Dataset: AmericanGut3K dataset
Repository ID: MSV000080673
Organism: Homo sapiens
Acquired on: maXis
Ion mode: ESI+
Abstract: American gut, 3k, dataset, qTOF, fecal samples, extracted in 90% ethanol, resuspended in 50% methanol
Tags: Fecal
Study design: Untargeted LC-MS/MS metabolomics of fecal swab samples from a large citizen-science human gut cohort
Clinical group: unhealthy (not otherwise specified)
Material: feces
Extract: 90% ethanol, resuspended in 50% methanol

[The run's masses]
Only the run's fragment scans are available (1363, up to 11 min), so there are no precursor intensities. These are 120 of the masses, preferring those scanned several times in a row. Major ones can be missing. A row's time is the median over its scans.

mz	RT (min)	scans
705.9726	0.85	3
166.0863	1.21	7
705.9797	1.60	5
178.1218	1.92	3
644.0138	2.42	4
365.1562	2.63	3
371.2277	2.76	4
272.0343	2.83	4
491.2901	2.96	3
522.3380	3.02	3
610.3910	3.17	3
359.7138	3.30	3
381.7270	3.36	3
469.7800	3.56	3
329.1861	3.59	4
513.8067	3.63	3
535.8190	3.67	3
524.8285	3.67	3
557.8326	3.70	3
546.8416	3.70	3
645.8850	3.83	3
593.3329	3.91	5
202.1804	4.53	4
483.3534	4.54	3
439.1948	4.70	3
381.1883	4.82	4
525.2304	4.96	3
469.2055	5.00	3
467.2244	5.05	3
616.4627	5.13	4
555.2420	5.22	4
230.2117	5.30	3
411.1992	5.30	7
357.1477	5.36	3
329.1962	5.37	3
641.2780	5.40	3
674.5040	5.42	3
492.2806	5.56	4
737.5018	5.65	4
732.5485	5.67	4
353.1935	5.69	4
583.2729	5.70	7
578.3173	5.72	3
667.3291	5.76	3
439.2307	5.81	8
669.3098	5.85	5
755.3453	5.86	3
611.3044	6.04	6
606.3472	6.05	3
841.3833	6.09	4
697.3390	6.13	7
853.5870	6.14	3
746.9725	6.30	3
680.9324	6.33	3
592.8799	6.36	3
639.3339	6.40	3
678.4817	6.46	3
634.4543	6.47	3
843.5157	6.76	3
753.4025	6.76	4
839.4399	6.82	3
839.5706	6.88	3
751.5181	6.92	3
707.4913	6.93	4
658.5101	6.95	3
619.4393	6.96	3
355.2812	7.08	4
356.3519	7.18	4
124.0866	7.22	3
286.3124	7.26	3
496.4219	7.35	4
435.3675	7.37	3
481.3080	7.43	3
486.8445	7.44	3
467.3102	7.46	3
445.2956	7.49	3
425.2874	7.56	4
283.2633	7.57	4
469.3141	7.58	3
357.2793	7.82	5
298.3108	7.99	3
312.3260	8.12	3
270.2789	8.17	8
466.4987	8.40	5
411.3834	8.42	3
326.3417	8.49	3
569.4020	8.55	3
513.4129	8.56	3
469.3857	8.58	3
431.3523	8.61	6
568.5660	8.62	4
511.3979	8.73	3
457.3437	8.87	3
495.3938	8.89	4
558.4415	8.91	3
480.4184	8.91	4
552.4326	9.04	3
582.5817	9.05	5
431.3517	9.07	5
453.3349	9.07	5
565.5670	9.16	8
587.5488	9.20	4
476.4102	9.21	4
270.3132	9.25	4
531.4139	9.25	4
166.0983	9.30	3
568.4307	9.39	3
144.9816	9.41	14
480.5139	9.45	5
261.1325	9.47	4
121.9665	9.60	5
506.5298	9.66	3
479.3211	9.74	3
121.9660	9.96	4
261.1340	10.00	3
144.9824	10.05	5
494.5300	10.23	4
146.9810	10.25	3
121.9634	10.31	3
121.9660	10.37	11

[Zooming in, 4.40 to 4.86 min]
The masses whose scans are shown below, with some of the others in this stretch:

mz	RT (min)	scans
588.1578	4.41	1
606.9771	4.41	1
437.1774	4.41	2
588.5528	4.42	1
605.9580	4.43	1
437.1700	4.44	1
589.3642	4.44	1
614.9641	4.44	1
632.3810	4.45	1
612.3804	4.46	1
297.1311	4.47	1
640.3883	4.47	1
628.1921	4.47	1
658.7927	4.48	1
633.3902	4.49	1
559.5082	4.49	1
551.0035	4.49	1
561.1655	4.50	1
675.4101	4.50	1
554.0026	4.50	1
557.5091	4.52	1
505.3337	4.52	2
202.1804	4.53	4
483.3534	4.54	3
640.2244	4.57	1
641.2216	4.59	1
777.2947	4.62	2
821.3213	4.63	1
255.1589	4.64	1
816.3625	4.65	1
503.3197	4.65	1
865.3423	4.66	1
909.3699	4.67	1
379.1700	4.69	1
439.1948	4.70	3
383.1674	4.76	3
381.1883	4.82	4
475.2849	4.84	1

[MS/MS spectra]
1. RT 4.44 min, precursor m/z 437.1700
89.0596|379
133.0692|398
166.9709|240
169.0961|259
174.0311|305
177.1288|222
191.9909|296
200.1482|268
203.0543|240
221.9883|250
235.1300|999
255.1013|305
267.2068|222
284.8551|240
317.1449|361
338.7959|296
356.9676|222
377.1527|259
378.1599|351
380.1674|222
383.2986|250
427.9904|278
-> Fragments with one fitting formula: 89.0596 C4H9O2+. Often a marker: 89.0596 (polyethylene glycol unit); isomers are possible. No formula scored well. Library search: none.

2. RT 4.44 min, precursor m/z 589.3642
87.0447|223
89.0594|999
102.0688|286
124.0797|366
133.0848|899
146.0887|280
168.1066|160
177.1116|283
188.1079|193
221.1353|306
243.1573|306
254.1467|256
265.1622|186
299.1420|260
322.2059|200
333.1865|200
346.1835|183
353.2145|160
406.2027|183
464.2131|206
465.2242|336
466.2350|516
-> Best ion formula, uncertain: C24H53N4O12+. (p = 0.58).
Possible structures for C24H49N3O12 [M+NH4]+ (probability):
[N-]=[N+]=NCCOCCOCCOCCOCCOCCOCCOCCOCCOCCOCCOCCO (38%)
other (62%)
Fragment ions:
87.0447 = C4H7O2+
89.0594 = C4H9O2+
133.0848 = C6H13O3+
299.1420 = C22H19O+
346.1835 = C11H28N3O9+
406.2027 = C13H32N3O11+ (loss of C11H21NO)

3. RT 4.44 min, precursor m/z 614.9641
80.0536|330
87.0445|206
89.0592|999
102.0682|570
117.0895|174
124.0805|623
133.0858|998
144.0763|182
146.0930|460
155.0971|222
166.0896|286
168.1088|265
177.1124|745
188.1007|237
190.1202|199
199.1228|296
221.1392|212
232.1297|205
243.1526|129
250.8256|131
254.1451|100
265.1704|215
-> Fragments with one fitting formula: 89.0592 C4H9O2+, 87.0445 C4H7O2+. Often a marker: 89.0592 (polyethylene glycol unit); isomers are possible. No formula scored well. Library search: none.

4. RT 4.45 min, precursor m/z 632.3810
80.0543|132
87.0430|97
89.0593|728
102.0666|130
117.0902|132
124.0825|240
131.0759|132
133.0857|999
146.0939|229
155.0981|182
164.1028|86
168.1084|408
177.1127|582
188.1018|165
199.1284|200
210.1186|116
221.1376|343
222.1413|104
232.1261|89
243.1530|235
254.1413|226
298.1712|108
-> Fragments with one fitting formula: 89.0593 C4H9O2+, 87.0430 C4H7O2+. Often a marker: 89.0593 (polyethylene glycol unit); isomers are possible. No formula scored well. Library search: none.

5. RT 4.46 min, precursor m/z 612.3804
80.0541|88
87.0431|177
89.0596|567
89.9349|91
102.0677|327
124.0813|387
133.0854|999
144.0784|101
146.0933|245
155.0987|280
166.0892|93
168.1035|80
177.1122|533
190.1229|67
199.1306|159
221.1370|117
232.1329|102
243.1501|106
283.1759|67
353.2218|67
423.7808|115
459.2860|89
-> Fragments with one fitting formula: 89.0596 C4H9O2+, 87.0431 C4H7O2+. Often a marker: 89.0596 (polyethylene glycol unit); isomers are possible. No formula scored well. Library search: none.

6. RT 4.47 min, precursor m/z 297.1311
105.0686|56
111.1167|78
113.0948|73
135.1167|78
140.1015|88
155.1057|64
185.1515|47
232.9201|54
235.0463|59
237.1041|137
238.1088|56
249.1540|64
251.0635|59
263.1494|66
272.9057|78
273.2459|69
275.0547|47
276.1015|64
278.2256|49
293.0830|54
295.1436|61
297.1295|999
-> Best ion formula, uncertain: C13H22NaO6+. A better scan would help confirm this.

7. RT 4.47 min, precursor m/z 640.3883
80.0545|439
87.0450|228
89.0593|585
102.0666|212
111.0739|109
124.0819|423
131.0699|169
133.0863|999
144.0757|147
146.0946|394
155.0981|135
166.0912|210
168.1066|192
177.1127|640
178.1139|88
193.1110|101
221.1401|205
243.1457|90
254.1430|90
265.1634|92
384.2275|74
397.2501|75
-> Fragments with one fitting formula: 144.0757 C5H10N3O2+, 133.0863 C6H13O3+, 89.0593 C4H9O2+. Often a marker: 133.0863 (polyethylene glycol unit), 89.0593 (polyethylene glycol unit); isomers are possible. No formula scored well. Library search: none.

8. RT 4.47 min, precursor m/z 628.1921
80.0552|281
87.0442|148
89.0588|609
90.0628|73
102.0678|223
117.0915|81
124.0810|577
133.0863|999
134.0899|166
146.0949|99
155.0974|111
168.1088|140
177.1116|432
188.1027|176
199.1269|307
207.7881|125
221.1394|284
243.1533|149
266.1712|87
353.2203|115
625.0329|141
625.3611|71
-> Fragments with one fitting formula: 133.0863 C6H13O3+, 117.0915 C6H13O2+, 89.0588 C4H9O2+, 87.0442 C4H7O2+. Often a marker: 133.0863 (polyethylene glycol unit), 89.0588 (polyethylene glycol unit); isomers are possible. No formula scored well. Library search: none.

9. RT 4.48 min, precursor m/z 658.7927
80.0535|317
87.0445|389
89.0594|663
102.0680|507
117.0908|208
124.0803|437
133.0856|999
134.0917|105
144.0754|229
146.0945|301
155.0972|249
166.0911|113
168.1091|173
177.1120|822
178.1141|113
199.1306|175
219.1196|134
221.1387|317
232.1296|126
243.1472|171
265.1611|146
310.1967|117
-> Fragments with one fitting formula: 89.0594 C4H9O2+, 87.0445 C4H7O2+. Often a marker: 89.0594 (polyethylene glycol unit); isomers are possible. No formula scored well. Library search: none.

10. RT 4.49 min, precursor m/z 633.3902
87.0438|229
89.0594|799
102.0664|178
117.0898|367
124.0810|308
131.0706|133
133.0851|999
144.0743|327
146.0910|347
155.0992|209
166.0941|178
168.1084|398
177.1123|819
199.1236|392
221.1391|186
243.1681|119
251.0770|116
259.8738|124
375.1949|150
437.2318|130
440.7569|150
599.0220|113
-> Fragments with one fitting formula: 131.0706 C6H11O3+, 89.0594 C4H9O2+, 87.0438 C4H7O2+. Often a marker: 89.0594 (polyethylene glycol unit); isomers are possible. No formula scored well. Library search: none.

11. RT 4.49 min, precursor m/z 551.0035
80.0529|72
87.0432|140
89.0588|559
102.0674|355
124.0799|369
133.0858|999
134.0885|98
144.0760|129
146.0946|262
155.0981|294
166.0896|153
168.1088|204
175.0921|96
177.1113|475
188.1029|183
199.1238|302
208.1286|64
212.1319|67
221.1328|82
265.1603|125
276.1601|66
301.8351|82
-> Fragments with one fitting formula: 144.0760 C5H10N3O2+, 89.0588 C4H9O2+, 87.0432 C4H7O2+. Often a marker: 89.0588 (polyethylene glycol unit); isomers are possible. No formula scored well. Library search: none.

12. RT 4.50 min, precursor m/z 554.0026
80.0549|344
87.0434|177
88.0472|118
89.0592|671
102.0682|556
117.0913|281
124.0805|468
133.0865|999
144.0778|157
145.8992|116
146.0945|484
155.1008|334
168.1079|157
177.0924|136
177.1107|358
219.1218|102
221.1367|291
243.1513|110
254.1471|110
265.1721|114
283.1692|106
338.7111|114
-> Fragments with one fitting formula: 133.0865 C6H13O3+, 117.0913 C6H13O2+, 89.0592 C4H9O2+, 87.0434 C4H7O2+. Often a marker: 133.0865 (polyethylene glycol unit), 89.0592 (polyethylene glycol unit); isomers are possible. No formula scored well. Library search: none.

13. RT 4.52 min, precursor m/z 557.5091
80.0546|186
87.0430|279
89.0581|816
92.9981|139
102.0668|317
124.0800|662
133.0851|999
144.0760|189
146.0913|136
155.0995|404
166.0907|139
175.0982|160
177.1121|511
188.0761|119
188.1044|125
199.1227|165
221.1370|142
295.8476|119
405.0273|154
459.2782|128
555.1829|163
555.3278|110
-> Fragments with one fitting formula: 146.0913 C5H12N3O2+, 144.0760 C5H10N3O2+, 87.0430 C4H7O2+. No formula scored well. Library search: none.

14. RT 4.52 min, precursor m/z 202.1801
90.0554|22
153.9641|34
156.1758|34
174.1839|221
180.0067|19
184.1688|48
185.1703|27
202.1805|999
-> Ion C11H24NO2+, likely [M+H]+ of C11H23NO2; structure open. (p = 0.94).
Possible structures for C11H23NO2 [M+H]+ (probability):
CCCCCCCCN(C=O)CCO (in silico) (18%)
other (82%)
Fragment ions:
90.0554 = C3H8NO2+ (loss of C8H16)
174.1839 = C10H24NO+ (loss of CO)
184.1688 = C11H22NO+ (loss of H2O)
202.1805 = precursor

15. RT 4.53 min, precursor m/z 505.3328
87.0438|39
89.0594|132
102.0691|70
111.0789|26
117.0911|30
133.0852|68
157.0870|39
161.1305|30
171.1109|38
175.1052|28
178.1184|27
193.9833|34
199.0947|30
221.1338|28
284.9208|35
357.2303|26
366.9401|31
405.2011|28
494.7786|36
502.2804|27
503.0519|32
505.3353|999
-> Fragments with one fitting formula: 117.0911 C6H13O2+, 89.0594 C4H9O2+, 87.0438 C4H7O2+. Often a marker: 89.0594 (polyethylene glycol unit); isomers are possible. No formula scored well. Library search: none.

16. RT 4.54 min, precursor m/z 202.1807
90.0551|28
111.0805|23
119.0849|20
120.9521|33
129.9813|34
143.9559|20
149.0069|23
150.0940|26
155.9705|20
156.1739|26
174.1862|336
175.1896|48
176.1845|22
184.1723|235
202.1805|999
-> Ion formula C11H24NO2+; adduct and structure open. A better scan would help confirm this.

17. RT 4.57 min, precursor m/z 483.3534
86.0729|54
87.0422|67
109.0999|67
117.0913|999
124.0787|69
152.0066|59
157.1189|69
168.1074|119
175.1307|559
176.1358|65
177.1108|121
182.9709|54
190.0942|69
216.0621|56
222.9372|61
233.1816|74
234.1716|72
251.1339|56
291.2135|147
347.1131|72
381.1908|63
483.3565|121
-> Likely PPG (8), CC(O)COC(C)COC(C)COC(C)COC(C)COC(C)COC(C)COC(C)CO (C24H50O9, [M+H]+). (p = 0.83). Likely class: Organooxygen compounds.
Possible structures for C24H50O9 [M+H]+ (probability):
PPG (8), CC(O)COC(C)COC(C)COC(C)COC(C)COC(C)COC(C)COC(C)CO (83%)
CC(O)COC(C)COC(C)COC(C)COCC(C)OCC(C)OCC(C)OCC(C)O (5%)
other (12%)
Fragment ions:
109.0999 = C8H13+
117.0913 = C6H13O2+
483.3565 = precursor

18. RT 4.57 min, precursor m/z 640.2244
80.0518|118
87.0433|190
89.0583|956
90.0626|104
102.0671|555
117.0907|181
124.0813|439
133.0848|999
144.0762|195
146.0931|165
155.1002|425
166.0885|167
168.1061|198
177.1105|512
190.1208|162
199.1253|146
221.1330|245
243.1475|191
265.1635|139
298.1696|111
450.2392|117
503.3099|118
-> Fragments with one fitting formula: 144.0762 C5H10N3O2+, 87.0433 C4H7O2+. No formula scored well. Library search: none.

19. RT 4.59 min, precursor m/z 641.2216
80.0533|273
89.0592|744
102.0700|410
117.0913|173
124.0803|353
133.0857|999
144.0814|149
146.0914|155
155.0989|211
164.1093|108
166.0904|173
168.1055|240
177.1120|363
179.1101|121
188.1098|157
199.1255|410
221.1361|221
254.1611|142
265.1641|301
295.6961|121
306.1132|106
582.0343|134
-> Fragments with one fitting formula: 146.0914 C5H12N3O2+, 144.0814 C10H10N+, 117.0913 C6H13O2+, 89.0592 C4H9O2+. Often a marker: 89.0592 (polyethylene glycol unit); isomers are possible. No formula scored well. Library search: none.

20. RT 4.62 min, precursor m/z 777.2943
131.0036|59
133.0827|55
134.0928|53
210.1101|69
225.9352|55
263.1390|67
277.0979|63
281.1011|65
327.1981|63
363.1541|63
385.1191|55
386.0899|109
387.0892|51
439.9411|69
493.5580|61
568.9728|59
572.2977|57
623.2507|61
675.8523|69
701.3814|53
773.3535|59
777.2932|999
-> Best ion formula, uncertain: C36H50NaO17+.

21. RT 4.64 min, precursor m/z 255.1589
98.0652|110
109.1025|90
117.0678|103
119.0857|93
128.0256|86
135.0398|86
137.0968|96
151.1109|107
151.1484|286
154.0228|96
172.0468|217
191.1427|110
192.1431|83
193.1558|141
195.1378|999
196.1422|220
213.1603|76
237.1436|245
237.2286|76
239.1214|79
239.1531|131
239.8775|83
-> Ion C14H23O4+, likely [M+H]+ of C14H22O4; structure open. (p = 0.81).
Fragment ions:
119.0857 = C9H11+ (loss of C5H12O4)
137.0968 = C9H13O+ (loss of C5H10O3)
151.1109 = C10H15O+ (loss of C4H8O3)
151.1484 = C11H19+ (loss of C3H4O4)
191.1427 = C13H19O+ (loss of CH2O2 + H2O)
195.1378 = C12H19O2+ (loss of C2H4O2)

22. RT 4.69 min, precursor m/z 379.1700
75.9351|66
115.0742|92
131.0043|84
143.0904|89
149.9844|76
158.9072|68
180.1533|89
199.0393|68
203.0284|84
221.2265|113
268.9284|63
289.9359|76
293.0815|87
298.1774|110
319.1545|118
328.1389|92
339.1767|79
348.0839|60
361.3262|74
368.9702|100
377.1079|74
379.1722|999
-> Best ion formula, uncertain: C18H28NaO7+. A better scan would help confirm this.

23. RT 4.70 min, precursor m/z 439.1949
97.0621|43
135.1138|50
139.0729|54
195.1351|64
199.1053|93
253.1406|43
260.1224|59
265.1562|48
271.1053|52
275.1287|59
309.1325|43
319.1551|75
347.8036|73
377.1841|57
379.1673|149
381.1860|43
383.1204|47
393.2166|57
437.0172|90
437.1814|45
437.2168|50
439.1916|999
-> Best ion formula, uncertain: C20H32NaO9+. A better scan would help confirm this.

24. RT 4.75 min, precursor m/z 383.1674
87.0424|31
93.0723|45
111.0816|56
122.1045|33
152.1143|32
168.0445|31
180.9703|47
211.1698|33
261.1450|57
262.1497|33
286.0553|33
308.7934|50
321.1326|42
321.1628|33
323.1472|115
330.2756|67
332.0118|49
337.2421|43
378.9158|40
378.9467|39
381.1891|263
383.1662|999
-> Best ion formula, uncertain: C17H28NaO8+. A better scan would help confirm this.

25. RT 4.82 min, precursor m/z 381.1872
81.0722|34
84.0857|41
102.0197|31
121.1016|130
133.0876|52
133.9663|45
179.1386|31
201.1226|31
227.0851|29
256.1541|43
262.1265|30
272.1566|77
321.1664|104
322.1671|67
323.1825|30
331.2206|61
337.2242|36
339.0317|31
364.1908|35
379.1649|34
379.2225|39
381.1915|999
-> Neutral losses: C2H4O2 to 321.1664, C6H12O6 to 201.1226. Fragments with one fitting formula: 121.1016 C9H13+. No formula scored well. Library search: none.

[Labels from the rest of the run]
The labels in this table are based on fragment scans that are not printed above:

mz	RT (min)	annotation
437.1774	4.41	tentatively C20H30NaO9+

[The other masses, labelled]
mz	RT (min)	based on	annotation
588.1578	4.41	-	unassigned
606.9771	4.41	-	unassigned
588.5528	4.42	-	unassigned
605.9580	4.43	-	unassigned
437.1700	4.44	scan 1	unassigned
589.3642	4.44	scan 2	tentatively C24H53N4O12+
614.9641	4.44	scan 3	unassigned
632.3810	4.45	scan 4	unassigned
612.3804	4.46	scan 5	unassigned
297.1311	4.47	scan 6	tentatively C13H22NaO6+
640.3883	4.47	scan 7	unassigned
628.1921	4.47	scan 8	unassigned
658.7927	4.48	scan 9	unassigned
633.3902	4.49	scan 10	unassigned
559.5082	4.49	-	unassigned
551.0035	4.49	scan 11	unassigned
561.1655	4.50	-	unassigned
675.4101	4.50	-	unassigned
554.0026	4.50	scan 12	unassigned
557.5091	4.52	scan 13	unassigned
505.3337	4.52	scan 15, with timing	probably [M+Na]+ of the molecule that gives 483.3534 (likely PPG (8)), usually a lab contaminant
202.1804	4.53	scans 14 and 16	probably C11H23NO2 [M+H]+
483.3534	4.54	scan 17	likely PPG (8), C24H50O9 [M+H]+, usually a lab contaminant
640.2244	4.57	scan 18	unassigned
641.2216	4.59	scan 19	unassigned
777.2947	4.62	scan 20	tentatively C36H50NaO17+
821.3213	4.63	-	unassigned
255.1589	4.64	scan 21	probably C14H22O4 [M+H]+
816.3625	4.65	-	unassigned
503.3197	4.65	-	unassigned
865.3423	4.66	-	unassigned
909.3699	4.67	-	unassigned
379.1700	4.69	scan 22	tentatively C18H28NaO7+
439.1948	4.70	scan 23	tentatively C20H32NaO9+
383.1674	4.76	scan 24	tentatively C17H28NaO8+
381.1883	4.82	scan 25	unassigned
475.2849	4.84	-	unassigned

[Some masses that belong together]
- At 4.54 min, 2 masses probably come from one molecule, likely PPG (8) (C24H50O9), usually a lab contaminant: 483.3534 [M+H]+ and 505.3337 [M+Na]+.